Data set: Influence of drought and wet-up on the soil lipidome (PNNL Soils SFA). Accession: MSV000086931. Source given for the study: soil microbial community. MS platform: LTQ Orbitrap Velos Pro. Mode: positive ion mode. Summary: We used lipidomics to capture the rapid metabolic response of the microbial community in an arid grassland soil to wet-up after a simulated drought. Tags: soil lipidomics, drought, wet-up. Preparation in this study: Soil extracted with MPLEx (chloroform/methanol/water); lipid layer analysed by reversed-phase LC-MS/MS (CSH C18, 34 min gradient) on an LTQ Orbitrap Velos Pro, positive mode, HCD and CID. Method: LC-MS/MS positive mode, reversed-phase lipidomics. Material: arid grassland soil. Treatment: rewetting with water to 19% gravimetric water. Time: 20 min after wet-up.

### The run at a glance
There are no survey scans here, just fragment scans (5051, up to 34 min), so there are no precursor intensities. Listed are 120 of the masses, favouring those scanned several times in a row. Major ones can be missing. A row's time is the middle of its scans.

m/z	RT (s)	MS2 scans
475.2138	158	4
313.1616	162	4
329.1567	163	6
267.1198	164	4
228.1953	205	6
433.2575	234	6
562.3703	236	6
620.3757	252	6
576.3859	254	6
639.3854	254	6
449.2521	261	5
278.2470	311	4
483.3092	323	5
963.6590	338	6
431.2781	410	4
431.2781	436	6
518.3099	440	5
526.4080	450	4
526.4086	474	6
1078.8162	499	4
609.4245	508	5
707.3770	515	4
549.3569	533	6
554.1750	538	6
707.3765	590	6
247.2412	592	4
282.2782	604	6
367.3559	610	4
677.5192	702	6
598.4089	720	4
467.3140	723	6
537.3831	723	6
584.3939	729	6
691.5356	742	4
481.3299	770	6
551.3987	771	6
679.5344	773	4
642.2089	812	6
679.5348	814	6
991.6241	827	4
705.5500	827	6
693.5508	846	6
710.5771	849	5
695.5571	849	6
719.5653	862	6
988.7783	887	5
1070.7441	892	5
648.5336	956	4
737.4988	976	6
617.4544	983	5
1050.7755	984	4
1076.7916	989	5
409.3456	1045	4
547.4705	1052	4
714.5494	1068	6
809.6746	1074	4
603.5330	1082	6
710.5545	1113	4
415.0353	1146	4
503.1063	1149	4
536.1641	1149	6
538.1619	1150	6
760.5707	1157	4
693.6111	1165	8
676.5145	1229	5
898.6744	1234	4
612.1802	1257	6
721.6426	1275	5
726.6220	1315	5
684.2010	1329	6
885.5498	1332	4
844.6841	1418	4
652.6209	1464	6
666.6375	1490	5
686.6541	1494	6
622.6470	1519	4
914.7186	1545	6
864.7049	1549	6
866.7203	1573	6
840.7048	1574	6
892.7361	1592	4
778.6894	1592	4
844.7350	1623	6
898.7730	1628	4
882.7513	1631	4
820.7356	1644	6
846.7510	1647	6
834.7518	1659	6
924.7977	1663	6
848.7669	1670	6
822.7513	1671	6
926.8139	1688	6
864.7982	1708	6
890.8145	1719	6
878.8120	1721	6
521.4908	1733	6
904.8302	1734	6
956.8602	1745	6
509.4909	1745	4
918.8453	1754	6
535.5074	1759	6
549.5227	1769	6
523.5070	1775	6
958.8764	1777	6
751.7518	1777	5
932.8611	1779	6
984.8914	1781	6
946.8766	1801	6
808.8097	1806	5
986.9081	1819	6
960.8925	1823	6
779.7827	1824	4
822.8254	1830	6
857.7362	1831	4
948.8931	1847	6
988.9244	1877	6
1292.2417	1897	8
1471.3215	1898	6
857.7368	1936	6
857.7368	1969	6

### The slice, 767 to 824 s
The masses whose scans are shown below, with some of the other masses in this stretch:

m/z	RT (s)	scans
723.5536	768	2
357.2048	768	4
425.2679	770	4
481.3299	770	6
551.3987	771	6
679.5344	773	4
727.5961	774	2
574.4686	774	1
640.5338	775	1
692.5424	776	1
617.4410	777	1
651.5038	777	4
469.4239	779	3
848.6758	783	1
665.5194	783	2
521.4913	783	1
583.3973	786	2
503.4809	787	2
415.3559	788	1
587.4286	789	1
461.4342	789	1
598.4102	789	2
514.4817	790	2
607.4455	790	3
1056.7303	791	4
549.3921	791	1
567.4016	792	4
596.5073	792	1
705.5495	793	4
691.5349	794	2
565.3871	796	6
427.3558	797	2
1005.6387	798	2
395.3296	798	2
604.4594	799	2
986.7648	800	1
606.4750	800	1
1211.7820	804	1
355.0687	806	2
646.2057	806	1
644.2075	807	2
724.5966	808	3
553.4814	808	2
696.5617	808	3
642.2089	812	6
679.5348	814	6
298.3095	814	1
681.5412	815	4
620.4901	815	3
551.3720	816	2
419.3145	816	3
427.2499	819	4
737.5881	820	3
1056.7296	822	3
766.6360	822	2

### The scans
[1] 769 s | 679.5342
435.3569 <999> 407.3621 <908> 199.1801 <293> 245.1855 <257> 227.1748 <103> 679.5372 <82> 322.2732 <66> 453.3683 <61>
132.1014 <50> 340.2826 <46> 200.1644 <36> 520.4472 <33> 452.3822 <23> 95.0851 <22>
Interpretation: Best ion formula, uncertain: C38H71N4O6+.
Assigned peaks: 132.1014 C6H14NO2+; 199.1801 C11H23N2O+; 227.1748 C12H23N2O2+; 245.1855 C12H25N2O3+; 322.2732 C20H36NO2+; 340.2826 C20H38NO3+; 407.3621 C25H47N2O2+; 435.3569 C26H47N2O3+; 453.3683 C26H49N2O4+; 679.5372 C38H71N4O6+ (precursor)

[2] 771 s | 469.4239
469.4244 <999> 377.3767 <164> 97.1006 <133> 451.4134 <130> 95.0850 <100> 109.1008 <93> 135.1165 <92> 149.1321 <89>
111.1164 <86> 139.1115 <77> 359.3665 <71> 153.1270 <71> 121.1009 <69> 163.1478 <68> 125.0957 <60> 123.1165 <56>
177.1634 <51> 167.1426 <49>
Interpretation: A weak lead: MG 26:1, C29H56O4, [M+H]+.
Assigned peaks: 95.0850 C7H11+; 97.1006 C7H13+; 109.1008 C8H13+; 111.1164 C8H15+; 121.1009 C9H13+; 123.1165 C9H15+; 125.0957 C8H13O+; 135.1165 C10H15+; 139.1115 C9H15O+; 149.1321 C11H17+; 153.1270 C10H17O+; 163.1478 C12H19+; 167.1426 C11H19O+; 177.1634 C13H21+; 359.3665 C26H47+; 377.3767 C26H49O+ (loss of C3H8O3); 451.4134 C29H55O3+ (loss of H2O); 469.4244 C29H57O4+ (precursor)

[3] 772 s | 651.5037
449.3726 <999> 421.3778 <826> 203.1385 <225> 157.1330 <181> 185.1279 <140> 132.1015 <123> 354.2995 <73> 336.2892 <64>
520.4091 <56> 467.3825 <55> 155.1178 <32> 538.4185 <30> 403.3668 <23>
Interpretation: Tentative formulas, best first: C36H67N4O6+, score 0.09. Low-mass fragments fit 157.1330 C8H17N2O+, 132.1015 C6H14NO2+.

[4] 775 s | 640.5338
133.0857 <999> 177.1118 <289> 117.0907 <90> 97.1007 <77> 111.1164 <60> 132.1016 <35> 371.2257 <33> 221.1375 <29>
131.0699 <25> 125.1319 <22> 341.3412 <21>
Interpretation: [M+NH4]+ of C34H70O9; a weak lead is CCCCCCCCCCCCCCCCCCOCCOCCOCCOCCOCCOCCOCCOCCO or something close to it. Likely class: Organooxygen compounds.
Assigned peaks: 97.1007 C7H13+; 111.1164 C8H15+; 117.0907 C6H13O2+

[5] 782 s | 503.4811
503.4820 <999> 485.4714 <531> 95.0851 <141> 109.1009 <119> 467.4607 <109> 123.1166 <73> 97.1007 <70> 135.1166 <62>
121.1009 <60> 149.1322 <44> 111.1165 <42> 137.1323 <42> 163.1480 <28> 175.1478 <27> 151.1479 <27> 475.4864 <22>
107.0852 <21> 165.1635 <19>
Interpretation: Ion formula C34H63O2+; adduct and structure open. Likely class: Fatty Acyls.
Assigned peaks: 95.0851 C7H11+; 97.1007 C7H13+; 107.0852 C8H11+; 109.1009 C8H13+; 111.1165 C8H15+; 121.1009 C9H13+; 123.1166 C9H15+; 135.1166 C10H15+; 137.1323 C10H17+; 149.1322 C11H17+; 151.1479 C11H19+; 163.1480 C12H19+; 175.1478 C13H19+; 467.4607 C34H59+ (loss of 2 H2O); 475.4864 C33H63O+ (loss of CO); 485.4714 C34H61O+ (loss of H2O); 503.4820 C34H63O2+ (precursor)

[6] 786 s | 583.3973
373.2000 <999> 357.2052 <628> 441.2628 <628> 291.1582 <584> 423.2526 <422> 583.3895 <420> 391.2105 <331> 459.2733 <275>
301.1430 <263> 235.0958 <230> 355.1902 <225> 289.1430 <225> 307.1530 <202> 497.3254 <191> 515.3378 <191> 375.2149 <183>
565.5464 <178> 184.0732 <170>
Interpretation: Ion formula C36H55O6+; adduct and structure open.
Assigned peaks: 235.0958 C13H15O4+; 289.1430 C17H21O4+; 291.1582 C17H23O4+; 301.1430 C18H21O4+; 307.1530 C17H23O5+; 355.1902 C22H27O4+; 357.2052 C22H29O4+; 373.2000 C22H29O5+; 375.2149 C22H31O5+; 391.2105 C22H31O6+; 423.2526 C27H35O4+; 441.2628 C27H37O5+; 459.2733 C27H39O6+; 497.3254 C31H45O5+ (loss of C5H10O)

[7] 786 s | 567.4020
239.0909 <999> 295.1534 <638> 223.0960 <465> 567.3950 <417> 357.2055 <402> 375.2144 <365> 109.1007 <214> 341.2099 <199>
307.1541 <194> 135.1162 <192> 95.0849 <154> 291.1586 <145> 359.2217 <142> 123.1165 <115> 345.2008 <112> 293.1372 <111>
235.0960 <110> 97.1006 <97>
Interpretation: Ion formula C36H55O5+; adduct and structure open. Likely class: Prenol lipids.
Assigned peaks: 95.0849 C7H11+; 97.1006 C7H13+; 109.1007 C8H13+; 123.1165 C9H15+; 135.1162 C10H15+; 223.0960 C12H15O4+; 235.0960 C13H15O4+; 239.0909 C12H15O5+; 291.1586 C17H23O4+; 293.1372 C16H21O5+; 295.1534 C16H23O5+; 307.1541 C17H23O5+; 341.2099 C22H29O3+; 357.2055 C22H29O4+; 359.2217 C22H31O4+; 375.2144 C22H31O5+

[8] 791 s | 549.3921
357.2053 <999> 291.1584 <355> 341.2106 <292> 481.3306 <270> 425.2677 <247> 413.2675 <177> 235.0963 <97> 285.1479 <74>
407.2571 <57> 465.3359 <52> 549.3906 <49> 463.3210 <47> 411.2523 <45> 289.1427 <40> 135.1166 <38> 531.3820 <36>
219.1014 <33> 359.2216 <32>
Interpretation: Best ion formula, uncertain: C36H53O4+. Likely class: Prenol lipids.
Assigned peaks: 235.0963 C13H15O4+; 285.1479 C18H21O3+; 289.1427 C17H21O4+; 291.1584 C17H23O4+; 341.2106 C22H29O3+; 357.2053 C22H29O4+; 407.2571 C27H35O3+; 411.2523 C26H35O4+; 413.2675 C26H37O4+; 425.2677 C27H37O4+; 463.3210 C31H43O3+ (loss of C5H10O); 465.3359 C31H45O3+ (loss of C5H8O); 481.3306 C31H45O4+ (loss of C5H8); 549.3906 C36H53O4+ (precursor)

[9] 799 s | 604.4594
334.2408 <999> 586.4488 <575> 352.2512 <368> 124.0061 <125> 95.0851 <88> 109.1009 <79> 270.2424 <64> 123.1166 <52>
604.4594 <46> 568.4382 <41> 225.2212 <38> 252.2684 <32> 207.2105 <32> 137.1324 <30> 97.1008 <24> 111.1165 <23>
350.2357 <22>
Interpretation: Likely formula C33H65NO6S ([M+H]+, ion C33H66NO6S+). Likely class: Fatty Acyls.
Possible structures for C33H65NO6S [M+H]+ (probability): CCCCCCCCC=CCCCCC(O)C(=O)NC(CS(=O)(=O)O)C(O)CCCCCCCCCCCCCC, p=0.12; other, p=0.88
Assigned peaks: 95.0851 C7H11+; 109.1009 C8H13+; 123.1166 C9H15+; 124.0061 C2H6NO3S+; 270.2424 C16H32NO2+; 334.2408 C17H36NO3S+; 352.2512 C17H38NO4S+; 568.4382 C33H62NO4S+ (loss of 2 H2O); 586.4488 C33H64NO5S+ (loss of H2O); 604.4594 C33H66NO6S+ (precursor)

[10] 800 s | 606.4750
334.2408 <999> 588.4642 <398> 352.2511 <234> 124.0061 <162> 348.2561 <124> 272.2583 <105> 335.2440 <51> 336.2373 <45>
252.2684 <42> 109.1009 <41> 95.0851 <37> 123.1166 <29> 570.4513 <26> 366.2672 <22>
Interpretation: Best ion formula, uncertain: C33H68NO6S+.
Assigned peaks: 109.1009 C8H13+; 124.0061 C2H6NO3S+; 252.2684 C17H34N+; 272.2583 C16H34NO2+; 334.2408 C17H36NO3S+; 336.2373 C16H34NO6+; 348.2561 C18H38NO3S+; 352.2511 C17H38NO4S+; 588.4642 C33H66NO5S+ (loss of H2O)

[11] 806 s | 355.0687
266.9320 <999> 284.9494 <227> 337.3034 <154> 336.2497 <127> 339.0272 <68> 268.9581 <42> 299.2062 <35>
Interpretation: Reads as siloxane background ion. A better scan would help confirm this.

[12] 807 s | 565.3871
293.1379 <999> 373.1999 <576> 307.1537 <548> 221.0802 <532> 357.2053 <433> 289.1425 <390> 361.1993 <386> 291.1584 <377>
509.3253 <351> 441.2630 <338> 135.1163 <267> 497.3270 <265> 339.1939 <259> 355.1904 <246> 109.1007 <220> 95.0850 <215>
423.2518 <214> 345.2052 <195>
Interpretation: Likely formula C36H52O5 ([M+H]+, ion C36H53O5+). Likely class: Prenol lipids.
Possible structures for C36H52O5 [M+H]+ (probability): CCC(C)C(=O)C12C(=O)C3=C(OC(C)(C)C4OC34)C(CC=C(C)C)(CC(CC=C(C)C)C1(C)CCC=C(C)C)C2=O (in silico), p=0.10; CCC(C)C(=O)C12C(=O)C3(CC=C(C)CCC=C(C)C)CC(C(C4OC4(C)C)C(CC=C(C)C)(C3=O)C1=O)C2(C)C, p=0.04; other, p=0.86
Assigned peaks: 95.0850 C7H11+; 109.1007 C8H13+; 135.1163 C10H15+; 221.0802 C12H13O4+; 289.1425 C17H21O4+; 291.1584 C17H23O4+; 293.1379 C16H21O5+; 307.1537 C17H23O5+; 339.1939 C22H27O3+; 345.2052 C21H29O4+; 355.1904 C22H27O4+; 357.2053 C22H29O4+; 361.1993 C21H29O5+; 373.1999 C22H29O5+; 423.2518 C27H35O4+; 441.2630 C27H37O5+; 509.3253 C32H45O5+ (loss of C4H8)

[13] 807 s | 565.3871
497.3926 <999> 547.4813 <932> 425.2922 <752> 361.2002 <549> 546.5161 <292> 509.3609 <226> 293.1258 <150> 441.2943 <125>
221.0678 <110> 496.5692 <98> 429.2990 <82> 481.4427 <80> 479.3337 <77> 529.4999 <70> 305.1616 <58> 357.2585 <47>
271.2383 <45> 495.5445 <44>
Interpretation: Best ion formula, uncertain: C36H53O5+. A better scan would help confirm this. Some main peaks are unassigned, so the spectrum may be mixed.

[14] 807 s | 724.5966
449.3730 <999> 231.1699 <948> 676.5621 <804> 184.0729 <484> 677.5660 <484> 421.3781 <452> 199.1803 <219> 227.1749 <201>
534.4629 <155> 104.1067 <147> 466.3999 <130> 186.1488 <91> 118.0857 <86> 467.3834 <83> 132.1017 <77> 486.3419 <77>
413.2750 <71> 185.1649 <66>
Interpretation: Low-mass fragments fit 132.1017 C6H14NO2+, 118.0857 C5H12NO2+, 104.1067 C5H14NO+.

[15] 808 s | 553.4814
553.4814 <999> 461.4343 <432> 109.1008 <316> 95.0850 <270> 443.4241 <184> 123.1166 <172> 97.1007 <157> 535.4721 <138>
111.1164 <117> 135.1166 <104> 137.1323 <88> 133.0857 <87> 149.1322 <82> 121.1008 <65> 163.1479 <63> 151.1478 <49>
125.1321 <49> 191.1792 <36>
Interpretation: Best ion formula, uncertain: C34H65O5+.
Assigned peaks: 95.0850 C7H11+; 97.1007 C7H13+; 109.1008 C8H13+; 111.1164 C8H15+; 121.1008 C9H13+; 123.1166 C9H15+; 125.1321 C9H17+; 135.1166 C10H15+; 137.1323 C10H17+; 149.1322 C11H17+; 151.1478 C11H19+; 163.1479 C12H19+; 191.1792 C14H23+; 443.4241 C31H55O+; 461.4343 C31H57O2+ (loss of C3H8O3); 535.4721 C34H63O4+ (loss of H2O); 553.4814 C34H65O5+ (precursor)

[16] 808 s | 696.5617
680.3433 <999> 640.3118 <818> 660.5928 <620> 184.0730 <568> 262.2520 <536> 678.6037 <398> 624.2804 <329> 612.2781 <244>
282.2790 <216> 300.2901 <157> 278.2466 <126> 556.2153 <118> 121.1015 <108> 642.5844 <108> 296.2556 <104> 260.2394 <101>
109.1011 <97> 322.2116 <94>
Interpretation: Low-mass fragments fit 121.1015 C9H13+, 109.1011 C8H13+.

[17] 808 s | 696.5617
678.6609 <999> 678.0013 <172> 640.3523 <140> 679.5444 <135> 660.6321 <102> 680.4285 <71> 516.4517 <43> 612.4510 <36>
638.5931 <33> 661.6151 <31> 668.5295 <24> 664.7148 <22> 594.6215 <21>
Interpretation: Reads as inorganic or metal-containing ion.

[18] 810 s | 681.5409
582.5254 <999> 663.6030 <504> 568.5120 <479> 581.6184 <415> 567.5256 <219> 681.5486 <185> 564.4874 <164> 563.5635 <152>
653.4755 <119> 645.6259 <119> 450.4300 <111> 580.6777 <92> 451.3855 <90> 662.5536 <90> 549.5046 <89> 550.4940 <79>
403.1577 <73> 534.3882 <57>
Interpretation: Reads as inorganic or metal-containing ion.

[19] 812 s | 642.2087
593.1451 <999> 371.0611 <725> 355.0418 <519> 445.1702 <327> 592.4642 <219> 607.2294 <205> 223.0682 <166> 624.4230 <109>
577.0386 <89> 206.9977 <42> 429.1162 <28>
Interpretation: Reads as siloxane background ion. A better scan would help confirm this.

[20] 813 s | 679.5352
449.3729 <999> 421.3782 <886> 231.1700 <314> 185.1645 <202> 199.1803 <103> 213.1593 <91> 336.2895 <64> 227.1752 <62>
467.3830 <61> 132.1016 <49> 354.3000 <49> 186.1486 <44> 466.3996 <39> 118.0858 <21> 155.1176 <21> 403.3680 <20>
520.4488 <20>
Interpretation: Tentative formulas, best first: C36H76N2O7P+, score 0.23.

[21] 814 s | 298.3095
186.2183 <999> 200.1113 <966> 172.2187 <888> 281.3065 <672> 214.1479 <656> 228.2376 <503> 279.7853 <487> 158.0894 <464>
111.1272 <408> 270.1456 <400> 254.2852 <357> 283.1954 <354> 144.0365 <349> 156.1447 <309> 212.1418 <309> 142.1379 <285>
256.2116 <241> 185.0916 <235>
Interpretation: Best ion formula, uncertain: C19H40NO+.

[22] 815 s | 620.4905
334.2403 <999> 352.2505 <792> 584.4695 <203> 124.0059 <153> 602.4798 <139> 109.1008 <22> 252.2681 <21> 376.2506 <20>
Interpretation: [M+H]+ of C34H69NO6S; a weak lead is Sulfobacin A, CC(C)CCCCCCCCCCCC(O)CC(=O)NC(CS(=O)(=O)O)C(O)CCCCCCCCCCCC(C)C or something close to it. Likely class: Fatty Acyls.
Assigned peaks: 124.0059 C2H6NO3S+; 334.2403 C17H36NO3S+; 352.2505 C17H38NO4S+; 584.4695 C34H66NO4S+ (loss of 2 H2O); 602.4798 C34H68NO5S+ (loss of H2O)

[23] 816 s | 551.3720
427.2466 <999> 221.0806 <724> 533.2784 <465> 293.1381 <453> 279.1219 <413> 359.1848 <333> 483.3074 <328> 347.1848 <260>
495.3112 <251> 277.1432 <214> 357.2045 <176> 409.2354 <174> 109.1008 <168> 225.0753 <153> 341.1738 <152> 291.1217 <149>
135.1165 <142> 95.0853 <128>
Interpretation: Best ion formula, uncertain: C35H51O5+. Likely class: Prenol lipids.
Possible structures for C35H50O5 [M+H]+ (probability): CC(C)=CCCC1(C)C(CC=C(C)C)CC2(CC=C(C)C)C(=O)C1(C(=O)C(C)C)C(=O)C1=C2OC(C)(C)C2OC12 (in silico), p=0.06; CC(C)=CCCC(C)=CCC12CC3C(C4OC4(C)C)C(CC=C(C)C)(C1=O)C(=O)C(C(=O)C(C)C)(C2=O)C3(C)C, p=0.04; other, p=0.90
Assigned peaks: 95.0853 C7H11+; 109.1008 C8H13+; 135.1165 C10H15+; 221.0806 C12H13O4+; 225.0753 C11H13O5+; 277.1432 C16H21O4+; 279.1219 C15H19O5+; 291.1217 C16H19O5+; 293.1381 C16H21O5+; 341.1738 C21H25O4+; 347.1848 C20H27O5+; 357.2045 C22H29O4+; 359.1848 C21H27O5+; 409.2354 C26H33O4+; 427.2466 C26H35O5+; 483.3074 C30H43O5+ (loss of C5H8)

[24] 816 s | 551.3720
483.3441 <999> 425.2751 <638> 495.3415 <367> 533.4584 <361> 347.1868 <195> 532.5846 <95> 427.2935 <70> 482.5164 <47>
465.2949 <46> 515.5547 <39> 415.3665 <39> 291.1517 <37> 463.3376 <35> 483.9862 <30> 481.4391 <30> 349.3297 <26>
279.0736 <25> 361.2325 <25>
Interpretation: Best ion formula, uncertain: C35H51O5+. A better scan would help confirm this.

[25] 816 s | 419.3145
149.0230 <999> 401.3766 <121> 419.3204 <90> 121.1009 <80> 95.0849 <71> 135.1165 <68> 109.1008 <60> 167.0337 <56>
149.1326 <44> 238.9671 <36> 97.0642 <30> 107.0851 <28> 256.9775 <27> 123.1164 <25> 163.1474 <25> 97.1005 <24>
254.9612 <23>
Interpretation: Likely formula C26H42O4 ([M+H]+, ion C26H43O4+). Likely class: Benzene and substituted derivatives.
Possible structures for C26H42O4 [M+H]+ (probability): Diisononyl phthalate, CC(C)CCCCCCOC(=O)c1ccccc1C(=O)OCCCCCCC(C)C, p=0.26; 2-(2,15-dimethylhexadecan-8-yloxycarbonyl)benzoic acid, CC(C)CCCCCCC(CCCCCC(C)C)OC(=O)c1ccccc1C(=O)O, p=0.04; 2-(16-methylheptadecoxycarbonyl)benzoic acid, CC(C)CCCCCCCCCCCCCCCOC(=O)c1ccccc1C(=O)O, p=0.04; 2-octadecan-2-yloxycarbonylbenzoic acid, CCCCCCCCCCCCCCCCC(C)OC(=O)c1ccccc1C(=O)O, p=0.03; other, p=0.63
Assigned peaks: 95.0849 C7H11+; 109.1008 C8H13+; 121.1009 C9H13+; 135.1165 C10H15+; 149.0230 C8H5O3+; 149.1326 C11H17+; 167.0337 C8H7O4+

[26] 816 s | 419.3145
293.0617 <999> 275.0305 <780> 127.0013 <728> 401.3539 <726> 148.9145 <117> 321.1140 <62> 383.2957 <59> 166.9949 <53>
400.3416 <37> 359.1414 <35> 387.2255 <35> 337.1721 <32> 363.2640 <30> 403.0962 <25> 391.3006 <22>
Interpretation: Ion formula C26H43O4+; adduct and structure open. A better scan would help confirm this. Some main peaks are unassigned, so the spectrum may be mixed.

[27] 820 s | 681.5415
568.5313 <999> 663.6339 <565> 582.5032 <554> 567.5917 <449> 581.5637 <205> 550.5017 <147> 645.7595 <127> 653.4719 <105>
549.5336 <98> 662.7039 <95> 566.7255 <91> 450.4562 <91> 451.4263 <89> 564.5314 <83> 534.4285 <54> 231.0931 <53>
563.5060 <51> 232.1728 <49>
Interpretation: Reads as inorganic or metal-containing ion.

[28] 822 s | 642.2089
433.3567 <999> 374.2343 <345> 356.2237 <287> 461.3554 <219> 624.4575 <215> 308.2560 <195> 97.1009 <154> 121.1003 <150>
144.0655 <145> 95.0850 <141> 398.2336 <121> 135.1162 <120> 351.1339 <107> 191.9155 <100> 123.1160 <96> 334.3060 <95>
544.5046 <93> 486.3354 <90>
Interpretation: Reads as siloxane background ion. A better scan would help confirm this.

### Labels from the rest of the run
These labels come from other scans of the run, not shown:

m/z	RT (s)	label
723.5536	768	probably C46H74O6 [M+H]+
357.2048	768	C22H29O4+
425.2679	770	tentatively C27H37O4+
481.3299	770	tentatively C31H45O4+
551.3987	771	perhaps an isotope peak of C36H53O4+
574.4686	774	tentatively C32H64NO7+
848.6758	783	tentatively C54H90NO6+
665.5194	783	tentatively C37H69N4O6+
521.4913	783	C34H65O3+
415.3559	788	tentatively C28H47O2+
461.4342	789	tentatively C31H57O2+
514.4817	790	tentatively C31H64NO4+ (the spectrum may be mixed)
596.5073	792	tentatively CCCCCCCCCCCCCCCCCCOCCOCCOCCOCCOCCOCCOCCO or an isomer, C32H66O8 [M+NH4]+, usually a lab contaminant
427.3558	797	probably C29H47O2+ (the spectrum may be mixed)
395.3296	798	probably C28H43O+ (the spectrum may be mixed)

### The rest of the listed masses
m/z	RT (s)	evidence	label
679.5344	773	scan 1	tentatively C38H71N4O6+
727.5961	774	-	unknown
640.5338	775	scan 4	tentatively CCCCCCCCCCCCCCCCCCOCCOCCOCCOCCOCCOCCOCCOCCO or an isomer, C34H70O9 [M+NH4]+, usually a lab contaminant
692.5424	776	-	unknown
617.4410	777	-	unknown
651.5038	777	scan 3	unknown
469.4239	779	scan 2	tentatively MG 26:1, C29H56O4 [M+H]+
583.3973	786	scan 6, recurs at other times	C36H55O6+ (perhaps background, or a peak's tail)
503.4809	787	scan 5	C34H63O2+
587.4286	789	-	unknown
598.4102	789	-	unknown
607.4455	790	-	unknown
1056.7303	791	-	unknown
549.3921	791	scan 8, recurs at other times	tentatively C36H53O4+ (perhaps background, or a peak's tail)
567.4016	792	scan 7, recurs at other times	C36H55O5+ (perhaps background, or a peak's tail)
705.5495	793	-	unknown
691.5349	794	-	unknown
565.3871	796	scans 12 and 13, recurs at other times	probably C36H52O5 [M+H]+ (perhaps background, or a peak's tail)
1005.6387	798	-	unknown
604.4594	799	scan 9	probably C33H65NO6S [M+H]+
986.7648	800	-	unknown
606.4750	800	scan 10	tentatively C33H68NO6S+
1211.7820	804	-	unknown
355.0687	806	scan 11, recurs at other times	probably a siloxane background ion (perhaps background, or a peak's tail)
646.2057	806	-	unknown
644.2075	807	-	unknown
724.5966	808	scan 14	unknown
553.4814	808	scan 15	tentatively C34H65O5+
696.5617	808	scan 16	unknown
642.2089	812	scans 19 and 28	probably a siloxane background ion
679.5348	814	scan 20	unknown
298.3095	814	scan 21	tentatively C19H40NO+
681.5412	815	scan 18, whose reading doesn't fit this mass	unknown
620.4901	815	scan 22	tentatively Sulfobacin A or an isomer, C34H69NO6S [M+H]+
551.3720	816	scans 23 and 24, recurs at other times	tentatively C35H51O5+ (perhaps background, or a peak's tail)
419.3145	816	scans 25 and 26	probably C26H42O4 [M+H]+
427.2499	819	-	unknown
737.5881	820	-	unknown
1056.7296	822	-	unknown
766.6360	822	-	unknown